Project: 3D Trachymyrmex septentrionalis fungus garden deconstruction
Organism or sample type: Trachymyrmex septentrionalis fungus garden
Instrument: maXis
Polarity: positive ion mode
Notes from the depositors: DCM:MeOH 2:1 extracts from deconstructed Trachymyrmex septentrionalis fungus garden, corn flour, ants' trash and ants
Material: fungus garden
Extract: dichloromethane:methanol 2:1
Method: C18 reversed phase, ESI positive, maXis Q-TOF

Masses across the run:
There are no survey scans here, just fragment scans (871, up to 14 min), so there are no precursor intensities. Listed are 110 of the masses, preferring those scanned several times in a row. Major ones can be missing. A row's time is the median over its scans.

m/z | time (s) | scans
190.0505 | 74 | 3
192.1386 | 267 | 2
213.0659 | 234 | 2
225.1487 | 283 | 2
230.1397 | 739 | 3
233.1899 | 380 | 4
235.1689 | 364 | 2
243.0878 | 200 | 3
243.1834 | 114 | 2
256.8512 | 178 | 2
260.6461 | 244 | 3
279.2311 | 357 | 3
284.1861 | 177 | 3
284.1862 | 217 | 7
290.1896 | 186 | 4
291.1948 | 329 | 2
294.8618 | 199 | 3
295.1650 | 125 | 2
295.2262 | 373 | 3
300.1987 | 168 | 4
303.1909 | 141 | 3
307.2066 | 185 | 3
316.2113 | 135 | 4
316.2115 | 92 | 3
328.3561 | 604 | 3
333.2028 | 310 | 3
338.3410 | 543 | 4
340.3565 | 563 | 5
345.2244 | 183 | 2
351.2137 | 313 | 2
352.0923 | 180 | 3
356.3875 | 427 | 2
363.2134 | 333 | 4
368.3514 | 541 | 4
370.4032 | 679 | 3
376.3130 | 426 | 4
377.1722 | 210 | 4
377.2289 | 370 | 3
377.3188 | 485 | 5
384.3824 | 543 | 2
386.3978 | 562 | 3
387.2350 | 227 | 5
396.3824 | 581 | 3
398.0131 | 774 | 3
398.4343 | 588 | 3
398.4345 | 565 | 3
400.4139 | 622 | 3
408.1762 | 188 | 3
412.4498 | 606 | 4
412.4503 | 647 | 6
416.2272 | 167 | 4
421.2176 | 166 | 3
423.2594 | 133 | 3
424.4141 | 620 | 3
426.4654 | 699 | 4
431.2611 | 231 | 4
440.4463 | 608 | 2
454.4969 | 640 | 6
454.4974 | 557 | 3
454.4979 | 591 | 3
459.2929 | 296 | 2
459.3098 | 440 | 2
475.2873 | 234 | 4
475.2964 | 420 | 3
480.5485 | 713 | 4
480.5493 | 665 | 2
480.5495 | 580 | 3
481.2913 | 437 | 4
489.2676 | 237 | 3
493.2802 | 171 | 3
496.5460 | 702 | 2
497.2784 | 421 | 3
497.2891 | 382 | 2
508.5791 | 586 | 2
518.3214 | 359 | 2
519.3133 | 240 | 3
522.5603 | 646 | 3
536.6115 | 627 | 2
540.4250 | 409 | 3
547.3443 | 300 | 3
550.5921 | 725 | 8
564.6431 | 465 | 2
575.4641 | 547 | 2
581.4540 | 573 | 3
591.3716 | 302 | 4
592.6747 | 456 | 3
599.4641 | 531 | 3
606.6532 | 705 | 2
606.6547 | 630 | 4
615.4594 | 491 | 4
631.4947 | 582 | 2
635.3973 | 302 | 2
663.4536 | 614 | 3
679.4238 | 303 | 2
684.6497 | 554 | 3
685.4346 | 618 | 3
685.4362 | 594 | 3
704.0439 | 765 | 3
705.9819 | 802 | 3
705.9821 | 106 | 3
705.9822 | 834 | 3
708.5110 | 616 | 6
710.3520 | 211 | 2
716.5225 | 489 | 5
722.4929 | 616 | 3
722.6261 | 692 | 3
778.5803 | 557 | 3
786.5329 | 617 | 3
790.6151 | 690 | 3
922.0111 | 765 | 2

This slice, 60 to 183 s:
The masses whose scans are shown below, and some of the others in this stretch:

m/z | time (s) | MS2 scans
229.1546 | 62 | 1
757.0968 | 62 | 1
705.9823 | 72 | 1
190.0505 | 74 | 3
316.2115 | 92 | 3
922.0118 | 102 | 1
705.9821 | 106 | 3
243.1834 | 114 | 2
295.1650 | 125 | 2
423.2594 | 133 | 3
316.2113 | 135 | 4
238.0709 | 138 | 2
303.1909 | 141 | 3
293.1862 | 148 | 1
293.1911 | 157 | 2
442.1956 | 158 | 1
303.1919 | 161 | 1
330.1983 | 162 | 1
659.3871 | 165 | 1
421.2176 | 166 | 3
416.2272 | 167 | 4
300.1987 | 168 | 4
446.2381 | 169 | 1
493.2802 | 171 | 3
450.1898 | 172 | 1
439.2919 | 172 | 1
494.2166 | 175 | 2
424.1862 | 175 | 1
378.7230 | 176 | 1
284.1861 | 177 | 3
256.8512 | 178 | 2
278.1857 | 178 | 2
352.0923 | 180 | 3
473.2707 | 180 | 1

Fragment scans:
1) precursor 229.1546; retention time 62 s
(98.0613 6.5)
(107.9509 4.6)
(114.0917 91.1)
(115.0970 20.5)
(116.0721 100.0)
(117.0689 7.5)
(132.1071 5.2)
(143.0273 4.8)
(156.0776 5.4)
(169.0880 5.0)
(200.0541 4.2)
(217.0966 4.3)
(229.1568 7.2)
C11H21N2O3+; most likely C11H20N2O3 as [M+H]+. No structure assigned. This scan alone may not settle the call.
Peak formulas, by exact mass:
- 98.0613 C5H8NO+
- 114.0917 C6H12NO+
- 116.0721 C5H10NO2+
- 229.1568 C11H21N2O3+ (precursor)

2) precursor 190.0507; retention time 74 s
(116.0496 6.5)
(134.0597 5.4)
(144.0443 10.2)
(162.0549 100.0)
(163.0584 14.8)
Tentatively Kynurenic acid, O=C(O)c1cc(=O)c2ccccc2[nH]1 (C10H7NO3, [M+H]+). This scan alone may not settle the call.
Peak formulas, by exact mass:
- 116.0496 C8H6N+ (C2H2O3 lost)
- 134.0597 C8H8NO+ (C2O2 lost)
- 144.0443 C9H6NO+ (CH2O2 lost)
- 162.0549 C9H8NO2+ (CO lost)
Structure candidates for C10H7NO3 [M+H]+, most likely first:
- Kynurenic acid, O=C(O)c1cc(=O)c2ccccc2[nH]1: 0.55
- 8-hydroxy-2-quinolinecarboxylic acid, O=C(O)c1ccc2cccc(O)c2n1: 0.04
- not listed: 0.41

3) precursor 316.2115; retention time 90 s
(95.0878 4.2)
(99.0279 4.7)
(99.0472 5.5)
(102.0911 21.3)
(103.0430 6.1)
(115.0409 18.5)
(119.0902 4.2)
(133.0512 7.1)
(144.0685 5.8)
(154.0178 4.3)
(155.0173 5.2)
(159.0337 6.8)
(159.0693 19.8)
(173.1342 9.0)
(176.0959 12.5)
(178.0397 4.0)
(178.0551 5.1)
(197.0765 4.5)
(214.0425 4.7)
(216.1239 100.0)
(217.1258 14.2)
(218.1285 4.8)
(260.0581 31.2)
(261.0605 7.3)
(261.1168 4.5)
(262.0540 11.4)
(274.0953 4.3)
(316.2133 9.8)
C16H30NO5+; most likely C16H29NO5 as [M+H]+. No structure assigned. This scan alone may not settle the call.
Peak formulas, by exact mass:
- 102.0911 C5H12NO+
- 159.0693 C10H9NO+•
- 173.1342 C13H17+
- 216.1239 C10H18NO4+
- 316.2133 C16H30NO5+ (precursor)
Structure candidates for C16H29NO5 [M+H]+, most likely first:
- COC(=O)CCC(=O)OCCN1C(C)(C)CC(O)CC1(C)C: 0.15
- C=C(CC(=O)OC)OOCCN1C(C)(C)CC(O)CC1(C)C: 0.07
- not listed: 0.78

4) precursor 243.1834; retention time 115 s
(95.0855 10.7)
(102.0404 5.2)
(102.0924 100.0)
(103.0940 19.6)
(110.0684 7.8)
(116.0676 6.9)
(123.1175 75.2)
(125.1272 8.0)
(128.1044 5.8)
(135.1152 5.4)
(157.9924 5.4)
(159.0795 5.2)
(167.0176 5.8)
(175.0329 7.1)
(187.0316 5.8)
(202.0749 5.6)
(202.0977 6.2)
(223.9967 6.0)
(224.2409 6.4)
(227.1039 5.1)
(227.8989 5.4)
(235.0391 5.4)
Small ions: 123.1175 C9H15+, 102.0924 C5H12NO+, 95.0855 C7H11+. No formula scored well. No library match.

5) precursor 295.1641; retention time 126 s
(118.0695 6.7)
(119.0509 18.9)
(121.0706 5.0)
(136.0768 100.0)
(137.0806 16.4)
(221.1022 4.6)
Tentatively H-Tyr-Ile-OH, CCC(C)C(NC(=O)C(N)Cc1ccc(O)cc1)C(=O)O or a related isomer (C15H22N2O4, [M+H]+). Class: Carboxylic acids and derivatives. This scan alone may not settle the call.
Peak formulas, by exact mass:
- 136.0768 C8H10NO+

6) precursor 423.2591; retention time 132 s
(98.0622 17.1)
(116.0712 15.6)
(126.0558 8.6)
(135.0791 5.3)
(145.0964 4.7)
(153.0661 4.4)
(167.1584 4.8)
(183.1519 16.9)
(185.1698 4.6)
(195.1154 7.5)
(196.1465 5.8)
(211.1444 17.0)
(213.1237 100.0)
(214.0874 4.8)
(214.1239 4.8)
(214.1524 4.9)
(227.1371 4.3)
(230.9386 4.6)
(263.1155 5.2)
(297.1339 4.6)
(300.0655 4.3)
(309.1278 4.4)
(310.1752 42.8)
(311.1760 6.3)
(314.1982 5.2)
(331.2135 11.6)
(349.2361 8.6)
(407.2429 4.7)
C21H35N4O5+; most likely C21H34N4O5 as [M+H]+. No structure assigned. Class: Polypeptides.
Peak formulas, by exact mass:
- 116.0712 C5H10NO2+
- 126.0558 C6H8NO2+
- 153.0661 C7H9N2O2+
- 211.1444 C11H19N2O2+
- 213.1237 C10H17N2O3+
- 214.0874 C13H12NO2+
- 214.1239 C14H16NO+
- 227.1371 C6H19N4O5+
- 263.1155 C12H15N4O3+
- 310.1752 C15H24N3O4+
- 314.1982 C16H28NO5+
- 331.2135 C18H27N4O2+ (C3H8O3 lost)
Structure candidates for C21H34N4O5 [M+H]+, most likely first:
- CC(C)CC(N)C(=O)N1CCCC1C(=O)N1CCCC1C(=O)N1CCCC1C(=O)O (in silico): 0.12
- CCC(C)C(N)C(=O)N1CCCC1C(=O)N1CCCC1C(=O)N1CCCC1C(=O)O (in silico): 0.09
- not listed: 0.79

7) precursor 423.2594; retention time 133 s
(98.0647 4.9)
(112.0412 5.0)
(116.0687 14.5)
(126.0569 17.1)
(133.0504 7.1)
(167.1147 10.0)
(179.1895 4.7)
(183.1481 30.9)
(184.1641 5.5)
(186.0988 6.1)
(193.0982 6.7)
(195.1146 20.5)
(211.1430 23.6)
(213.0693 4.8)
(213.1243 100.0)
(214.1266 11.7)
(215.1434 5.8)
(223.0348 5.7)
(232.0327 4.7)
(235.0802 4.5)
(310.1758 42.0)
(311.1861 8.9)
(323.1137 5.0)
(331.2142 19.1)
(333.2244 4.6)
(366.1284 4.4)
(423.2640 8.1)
C21H35N4O5+; most likely C21H34N4O5 as [M+H]+. No structure assigned. Class: Polypeptides.
Peak formulas, by exact mass:
- 167.1147 C4H15N4O3+
- 193.0982 C10H13N2O2+
- 195.1146 C10H15N2O2+
- 213.0693 C17H9+
- 213.1243 C10H17N2O3+
- 215.1434 C15H19O+
- 223.0348 C9H7N2O5+
- 310.1758 C15H24N3O4+
- 331.2142 C18H27N4O2+ (C3H8O3 lost)
- 423.2640 C21H35N4O5+ (precursor)
Structure candidates for C21H34N4O5 [M+H]+, most likely first:
- CC(C)CC(N)C(=O)N1CCCC1C(=O)N1CCCC1C(=O)N1CCCC1C(=O)O (in silico): 0.12
- CCC(C)C(N)C(=O)N1CCCC1C(=O)N1CCCC1C(=O)N1CCCC1C(=O)O (in silico): 0.09
- not listed: 0.79

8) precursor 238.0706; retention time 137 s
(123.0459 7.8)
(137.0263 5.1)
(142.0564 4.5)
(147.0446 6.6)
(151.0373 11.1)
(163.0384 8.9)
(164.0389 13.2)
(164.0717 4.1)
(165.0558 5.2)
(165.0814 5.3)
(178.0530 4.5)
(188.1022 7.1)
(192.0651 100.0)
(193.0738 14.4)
C11H12NO5+; most likely C11H11NO5 as [M+H]+. No structure assigned. This scan alone may not settle the call.
Peak formulas, by exact mass:
- 147.0446 C9H7O2+ (C2H5NO3 lost)
- 164.0717 C9H10NO2+ (C2H2O3 lost)
- 165.0558 C9H9O3+ (C2H3NO2 lost)
- 192.0651 C10H10NO3+ (CH2O2 lost)
- 193.0738 C10H11NO3+•

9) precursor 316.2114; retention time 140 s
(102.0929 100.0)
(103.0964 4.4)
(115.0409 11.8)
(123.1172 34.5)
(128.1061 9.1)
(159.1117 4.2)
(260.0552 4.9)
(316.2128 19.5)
Ion formula C16H30NO5+; adduct and structure open. This scan alone may not settle the call. Some main peaks are unassigned, so the spectrum may be mixed.

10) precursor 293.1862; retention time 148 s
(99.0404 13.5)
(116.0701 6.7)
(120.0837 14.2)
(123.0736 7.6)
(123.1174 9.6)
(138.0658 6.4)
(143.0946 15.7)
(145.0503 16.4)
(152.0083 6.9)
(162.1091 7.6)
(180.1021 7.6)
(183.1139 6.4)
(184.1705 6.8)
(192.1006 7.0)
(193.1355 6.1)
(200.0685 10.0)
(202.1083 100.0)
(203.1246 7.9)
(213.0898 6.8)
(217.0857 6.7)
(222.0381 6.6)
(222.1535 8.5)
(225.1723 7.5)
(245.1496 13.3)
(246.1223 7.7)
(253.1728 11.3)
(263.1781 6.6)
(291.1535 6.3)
Ion formula probably C16H25N2O3+.

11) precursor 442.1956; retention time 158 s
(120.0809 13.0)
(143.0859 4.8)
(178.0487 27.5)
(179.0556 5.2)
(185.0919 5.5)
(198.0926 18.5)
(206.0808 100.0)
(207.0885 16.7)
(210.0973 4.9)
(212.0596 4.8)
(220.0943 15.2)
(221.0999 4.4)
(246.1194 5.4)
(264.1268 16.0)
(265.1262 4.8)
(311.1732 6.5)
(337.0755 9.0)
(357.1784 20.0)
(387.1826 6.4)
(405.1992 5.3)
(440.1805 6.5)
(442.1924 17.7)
Ion formula probably C23H28N3O6+. This scan alone may not settle the call.
Peak formulas, by exact mass:
- 120.0809 C8H10N+
- 143.0859 C11H11+
- 179.0556 C6H11O6+
- 185.0919 C8H13N2O3+
- 198.0926 C13H12NO+
- 206.0808 C11H12NO3+
- 207.0885 C11H13NO3+•
- 210.0973 C7H16NO6+
- 220.0943 C7H14N3O5+
- 264.1268 C17H16N2O+•
- 387.1826 C22H27O6+ (CHN3 lost)

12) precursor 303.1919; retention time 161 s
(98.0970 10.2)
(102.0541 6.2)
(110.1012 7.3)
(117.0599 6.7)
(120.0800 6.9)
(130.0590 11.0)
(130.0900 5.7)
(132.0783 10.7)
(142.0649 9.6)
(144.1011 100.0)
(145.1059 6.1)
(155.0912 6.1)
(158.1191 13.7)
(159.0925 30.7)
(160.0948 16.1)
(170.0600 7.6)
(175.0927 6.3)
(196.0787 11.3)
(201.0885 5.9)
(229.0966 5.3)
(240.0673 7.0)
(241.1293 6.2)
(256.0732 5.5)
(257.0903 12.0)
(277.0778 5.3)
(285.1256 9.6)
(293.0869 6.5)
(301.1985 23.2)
Ion formula probably C14H27N2O5+. This scan alone may not settle the call.

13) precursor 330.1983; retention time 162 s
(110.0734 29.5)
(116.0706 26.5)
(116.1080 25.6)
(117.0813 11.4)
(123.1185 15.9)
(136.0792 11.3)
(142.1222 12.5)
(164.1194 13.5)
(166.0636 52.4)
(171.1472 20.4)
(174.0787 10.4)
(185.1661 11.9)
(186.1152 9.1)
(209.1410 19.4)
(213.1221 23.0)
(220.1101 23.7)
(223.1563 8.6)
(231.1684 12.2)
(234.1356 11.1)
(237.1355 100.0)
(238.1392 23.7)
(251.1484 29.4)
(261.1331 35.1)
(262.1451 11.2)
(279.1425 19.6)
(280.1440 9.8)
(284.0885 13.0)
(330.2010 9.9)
Small ions: 116.1080 C6H14NO+, 116.0706 C5H10NO2+. No formula scored well. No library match.

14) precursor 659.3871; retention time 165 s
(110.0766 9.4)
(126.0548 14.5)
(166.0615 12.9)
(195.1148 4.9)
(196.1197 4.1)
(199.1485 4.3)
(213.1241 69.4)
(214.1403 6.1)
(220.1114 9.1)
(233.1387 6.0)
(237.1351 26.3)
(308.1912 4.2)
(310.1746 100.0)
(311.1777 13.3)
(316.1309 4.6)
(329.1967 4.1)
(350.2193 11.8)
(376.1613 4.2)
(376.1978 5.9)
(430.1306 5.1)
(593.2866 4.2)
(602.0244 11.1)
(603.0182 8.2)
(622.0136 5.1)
Tentatively CC(C)CC(NC(=O)C(Cc1cnc[nH]1)NC(=O)C(N)C(C)C)C(=O)N1CCCC1C(=O)N1CCCC1C(=O)N1CCCC1C(=O)O or a related isomer (C32H50N8O7, [M+H]+).
Peak formulas, by exact mass:
- 126.0548 C6H8NO2+
- 166.0615 C7H8N3O2+
- 195.1148 C10H15N2O2+
- 199.1485 C15H19+
- 213.1241 C10H17N2O3+
- 220.1114 C16H14N+
- 233.1387 C11H21O5+
Structure candidates for C32H50N8O7 [M+H]+, most likely first:
- CC(C)CC(NC(=O)C(Cc1cnc[nH]1)NC(=O)C(N)C(C)C)C(=O)N1CCCC1C(=O)N1CCCC1C(=O)N1CCCC1C(=O)O: 0.34
- CCC(C)C(NC(=O)C(Cc1cnc[nH]1)NC(=O)C(N)C(C)C)C(=O)N1CCCC1C(=O)N1CCCC1C(=O)N1CCCC1C(=O)O (in silico): 0.05
- not listed: 0.61

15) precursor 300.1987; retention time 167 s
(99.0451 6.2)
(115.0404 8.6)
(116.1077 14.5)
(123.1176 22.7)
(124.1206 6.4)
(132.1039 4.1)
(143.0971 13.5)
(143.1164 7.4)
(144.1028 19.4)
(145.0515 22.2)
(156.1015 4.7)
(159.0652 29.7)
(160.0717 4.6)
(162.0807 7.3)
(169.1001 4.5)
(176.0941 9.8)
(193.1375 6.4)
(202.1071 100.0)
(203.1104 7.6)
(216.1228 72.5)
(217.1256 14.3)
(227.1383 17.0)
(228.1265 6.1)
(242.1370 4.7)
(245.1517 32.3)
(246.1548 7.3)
Small ions: 144.1028 C7H14NO2+, 123.1176 C9H15+, 99.0451 C5H7O2+. No formula scored well. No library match.

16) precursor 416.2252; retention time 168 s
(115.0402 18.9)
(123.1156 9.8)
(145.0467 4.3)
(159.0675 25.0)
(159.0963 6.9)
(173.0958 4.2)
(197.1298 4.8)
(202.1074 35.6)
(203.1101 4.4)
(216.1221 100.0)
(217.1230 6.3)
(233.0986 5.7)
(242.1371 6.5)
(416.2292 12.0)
Ion formula C20H34NO8+; adduct and structure open. This scan alone may not settle the call.

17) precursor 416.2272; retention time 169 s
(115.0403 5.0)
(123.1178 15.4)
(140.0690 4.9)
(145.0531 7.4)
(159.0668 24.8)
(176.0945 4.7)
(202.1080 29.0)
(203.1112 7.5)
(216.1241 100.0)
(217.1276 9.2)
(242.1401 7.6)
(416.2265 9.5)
C20H34NO8+; most likely C20H33NO8 as [M+H]+. No structure assigned.
Peak formulas, by exact mass:
- 115.0403 C5H7O3+
- 123.1178 C9H15+
- 159.0668 C7H11O4+
- 202.1080 C9H16NO4+
- 216.1241 C10H18NO4+
- 242.1401 C12H20NO4+
- 416.2265 C20H34NO8+ (precursor)
Structure candidates for C20H33NO8 [M+H]+, most likely first:
- COC(=O)CCC(=O)OCCN1C(C)(C)CC(OC(=O)CCC(=O)O)CC1(C)C (in silico): 0.17
- not listed: 0.83

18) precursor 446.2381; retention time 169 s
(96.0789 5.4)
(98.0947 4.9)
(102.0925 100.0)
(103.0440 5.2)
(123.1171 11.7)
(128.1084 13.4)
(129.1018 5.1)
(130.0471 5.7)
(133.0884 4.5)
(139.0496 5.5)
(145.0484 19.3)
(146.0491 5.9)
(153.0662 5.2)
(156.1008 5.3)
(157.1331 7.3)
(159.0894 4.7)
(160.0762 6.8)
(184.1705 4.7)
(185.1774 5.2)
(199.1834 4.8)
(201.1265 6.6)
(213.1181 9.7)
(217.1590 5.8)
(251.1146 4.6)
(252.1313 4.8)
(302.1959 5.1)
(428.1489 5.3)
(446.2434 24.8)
Small ions: 128.1084 C7H14NO+, 123.1171 C9H15+, 102.0925 C5H12NO+. No formula scored well. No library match.

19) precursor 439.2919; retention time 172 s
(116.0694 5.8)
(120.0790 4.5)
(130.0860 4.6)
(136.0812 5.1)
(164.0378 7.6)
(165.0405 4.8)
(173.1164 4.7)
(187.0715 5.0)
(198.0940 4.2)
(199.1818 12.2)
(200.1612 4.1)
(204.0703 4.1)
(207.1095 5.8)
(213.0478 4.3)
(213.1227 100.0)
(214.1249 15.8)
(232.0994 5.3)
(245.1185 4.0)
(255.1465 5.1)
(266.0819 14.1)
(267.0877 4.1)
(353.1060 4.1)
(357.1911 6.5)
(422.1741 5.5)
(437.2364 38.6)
Ion formula probably C22H39N4O5+.
Peak formulas, by exact mass:
- 130.0860 C6H12NO2+
- 165.0405 C6H5N4O2+
- 187.0715 C7H11N2O4+
- 199.1818 C11H23N2O+
- 207.1095 C6H15N4O4+
- 213.1227 C10H17N2O3+
- 255.1465 C11H19N4O3+
Structure candidates for C22H38N4O5 [M+H]+, most likely first:
- CCC(C)C(N)C(=O)NC(CC(C)C)C(=O)N1CCCC1C(=O)N1CCCC1C(=O)O: 0.30
- not listed: 0.70

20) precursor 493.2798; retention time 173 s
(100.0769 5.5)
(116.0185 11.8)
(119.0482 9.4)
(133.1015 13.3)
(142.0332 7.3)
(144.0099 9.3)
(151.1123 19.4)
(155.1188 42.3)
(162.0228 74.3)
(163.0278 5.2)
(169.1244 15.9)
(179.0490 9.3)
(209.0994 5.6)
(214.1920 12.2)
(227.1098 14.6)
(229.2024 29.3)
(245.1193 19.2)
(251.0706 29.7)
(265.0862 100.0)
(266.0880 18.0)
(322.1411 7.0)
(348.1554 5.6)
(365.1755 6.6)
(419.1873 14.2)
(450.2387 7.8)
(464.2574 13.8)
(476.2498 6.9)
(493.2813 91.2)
C28H37N4O4+; most likely C28H36N4O4 as [M+H]+. No structure assigned. This scan alone may not settle the call.
Peak formulas, by exact mass:
- 100.0769 C5H10NO+
- 133.1015 C10H13+
- 151.1123 C10H15O+
- 155.1188 C8H15N2O+
- 179.0490 C13H7O+
- 214.1920 C11H24N3O+
- 229.2024 C11H25N4O+
- 245.1193 C15H17O3+
- 251.0706 C16H11O3+
- 265.0862 C17H13O3+
- 365.1755 C23H25O4+
- 419.1873 C24H25N3O4+•
- 450.2387 C26H32N3O4+ (C2H5N lost)
- 464.2574 C27H34N3O4+ (CH3N lost)
- 493.2813 C28H37N4O4+ (precursor)
Structure candidates for C28H36N4O4 [M+H]+, most likely first:
- O=C1C2c3cc(ccc3OC2c2ccc(O)cc2)C2CC(O)=NCCCN1CCCCNCCCN2: 0.22
- O=C1CC2NCCCNCCCCN(CCCN1)C(=O)C=Cc1ccc(O)c(c1)Oc1ccc2cc1: 0.12
- O=C1CC2NCCCNCCCCN(CCCN1)C(=O)C1c3c(cccc32)OC1c1ccc(O)cc1: 0.12
- not listed: 0.54

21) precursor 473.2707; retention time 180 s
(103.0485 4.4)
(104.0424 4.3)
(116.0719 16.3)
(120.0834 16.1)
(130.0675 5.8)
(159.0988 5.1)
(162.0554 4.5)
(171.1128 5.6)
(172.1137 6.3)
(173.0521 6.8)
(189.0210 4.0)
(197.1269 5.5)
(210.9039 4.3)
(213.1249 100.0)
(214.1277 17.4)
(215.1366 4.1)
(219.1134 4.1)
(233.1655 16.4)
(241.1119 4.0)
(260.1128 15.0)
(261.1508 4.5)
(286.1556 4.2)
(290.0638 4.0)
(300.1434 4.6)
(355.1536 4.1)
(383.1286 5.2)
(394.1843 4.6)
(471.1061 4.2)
Small ions: 172.1137 C12H14N+, 116.0719 C5H10NO2+. No formula scored well. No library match.

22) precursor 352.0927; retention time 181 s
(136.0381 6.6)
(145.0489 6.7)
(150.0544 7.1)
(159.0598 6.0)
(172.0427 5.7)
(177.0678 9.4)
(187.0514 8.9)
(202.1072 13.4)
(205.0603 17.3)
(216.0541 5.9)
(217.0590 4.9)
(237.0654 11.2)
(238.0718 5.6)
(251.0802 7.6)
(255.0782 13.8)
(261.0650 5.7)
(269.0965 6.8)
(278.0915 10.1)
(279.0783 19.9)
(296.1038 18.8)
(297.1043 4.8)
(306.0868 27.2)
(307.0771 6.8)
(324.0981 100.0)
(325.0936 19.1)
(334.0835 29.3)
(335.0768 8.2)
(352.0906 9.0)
C18H14N3O5+; most likely C18H13N3O5 as [M+H]+. No structure assigned.
Peak formulas, by exact mass:
- 150.0544 C8H8NO2+
- 187.0514 C10H7N2O2+
- 205.0603 C10H9N2O3+
- 237.0654 C14H9N2O2+
- 255.0782 C14H11N2O3+ (C4H3NO2 lost)
- 261.0650 C16H9N2O2+ (C2H5NO3 lost)
- 279.0783 C16H11N2O3+ (C2H3NO2 lost)
- 296.1038 C16H14N3O3+ (C2O2 lost)
- 306.0868 C17H12N3O3+ (CH2O2 lost)
- 324.0981 C17H14N3O4+ (CO lost)
- 334.0835 C18H12N3O4+ (H2O lost)
- 352.0906 C18H14N3O5+ (precursor)

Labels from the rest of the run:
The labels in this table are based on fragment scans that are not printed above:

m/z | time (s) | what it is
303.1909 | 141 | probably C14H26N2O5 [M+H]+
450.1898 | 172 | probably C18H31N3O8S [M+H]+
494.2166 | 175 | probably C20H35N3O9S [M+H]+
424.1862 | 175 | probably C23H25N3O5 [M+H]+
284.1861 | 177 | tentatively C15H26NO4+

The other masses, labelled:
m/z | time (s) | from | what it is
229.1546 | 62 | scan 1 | probably C11H20N2O3 [M+H]+
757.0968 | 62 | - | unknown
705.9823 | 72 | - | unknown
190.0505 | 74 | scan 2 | tentatively Kynurenic acid, C10H7NO3 [M+H]+
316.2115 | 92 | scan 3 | probably C16H29NO5 [M+H]+
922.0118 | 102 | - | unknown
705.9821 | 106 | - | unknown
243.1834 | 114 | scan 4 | unknown
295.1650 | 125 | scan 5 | tentatively H-Tyr-Ile-OH or an isomer, C15H22N2O4 [M+H]+
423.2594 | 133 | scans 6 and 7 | probably C21H34N4O5 [M+H]+
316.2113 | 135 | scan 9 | probably C16H30NO5+ (the spectrum may be mixed)
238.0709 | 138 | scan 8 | probably C11H11NO5 [M+H]+
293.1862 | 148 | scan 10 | tentatively C16H25N2O3+
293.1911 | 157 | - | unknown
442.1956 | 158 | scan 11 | tentatively C23H28N3O6+
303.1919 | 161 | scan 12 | tentatively C14H27N2O5+
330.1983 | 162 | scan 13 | unknown
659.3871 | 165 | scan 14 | tentatively CC(C)CC(NC(=O)C(Cc1cnc[nH]1)NC(=O)C(N)C(C)C)C(=O)N1CCCC1C(=O)N1CCCC1C(=O)N1CCCC1C(=O)O or an isomer, C32H50N8O7 [M+H]+
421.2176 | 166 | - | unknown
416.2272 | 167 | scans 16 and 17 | probably C20H33NO8 [M+H]+
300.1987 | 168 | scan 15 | unknown
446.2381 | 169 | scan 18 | unknown
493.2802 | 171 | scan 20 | probably C28H36N4O4 [M+H]+
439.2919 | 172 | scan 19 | tentatively C22H39N4O5+
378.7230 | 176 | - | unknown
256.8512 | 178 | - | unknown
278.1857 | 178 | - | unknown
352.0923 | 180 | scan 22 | probably C18H13N3O5 [M+H]+
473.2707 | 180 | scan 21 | unknown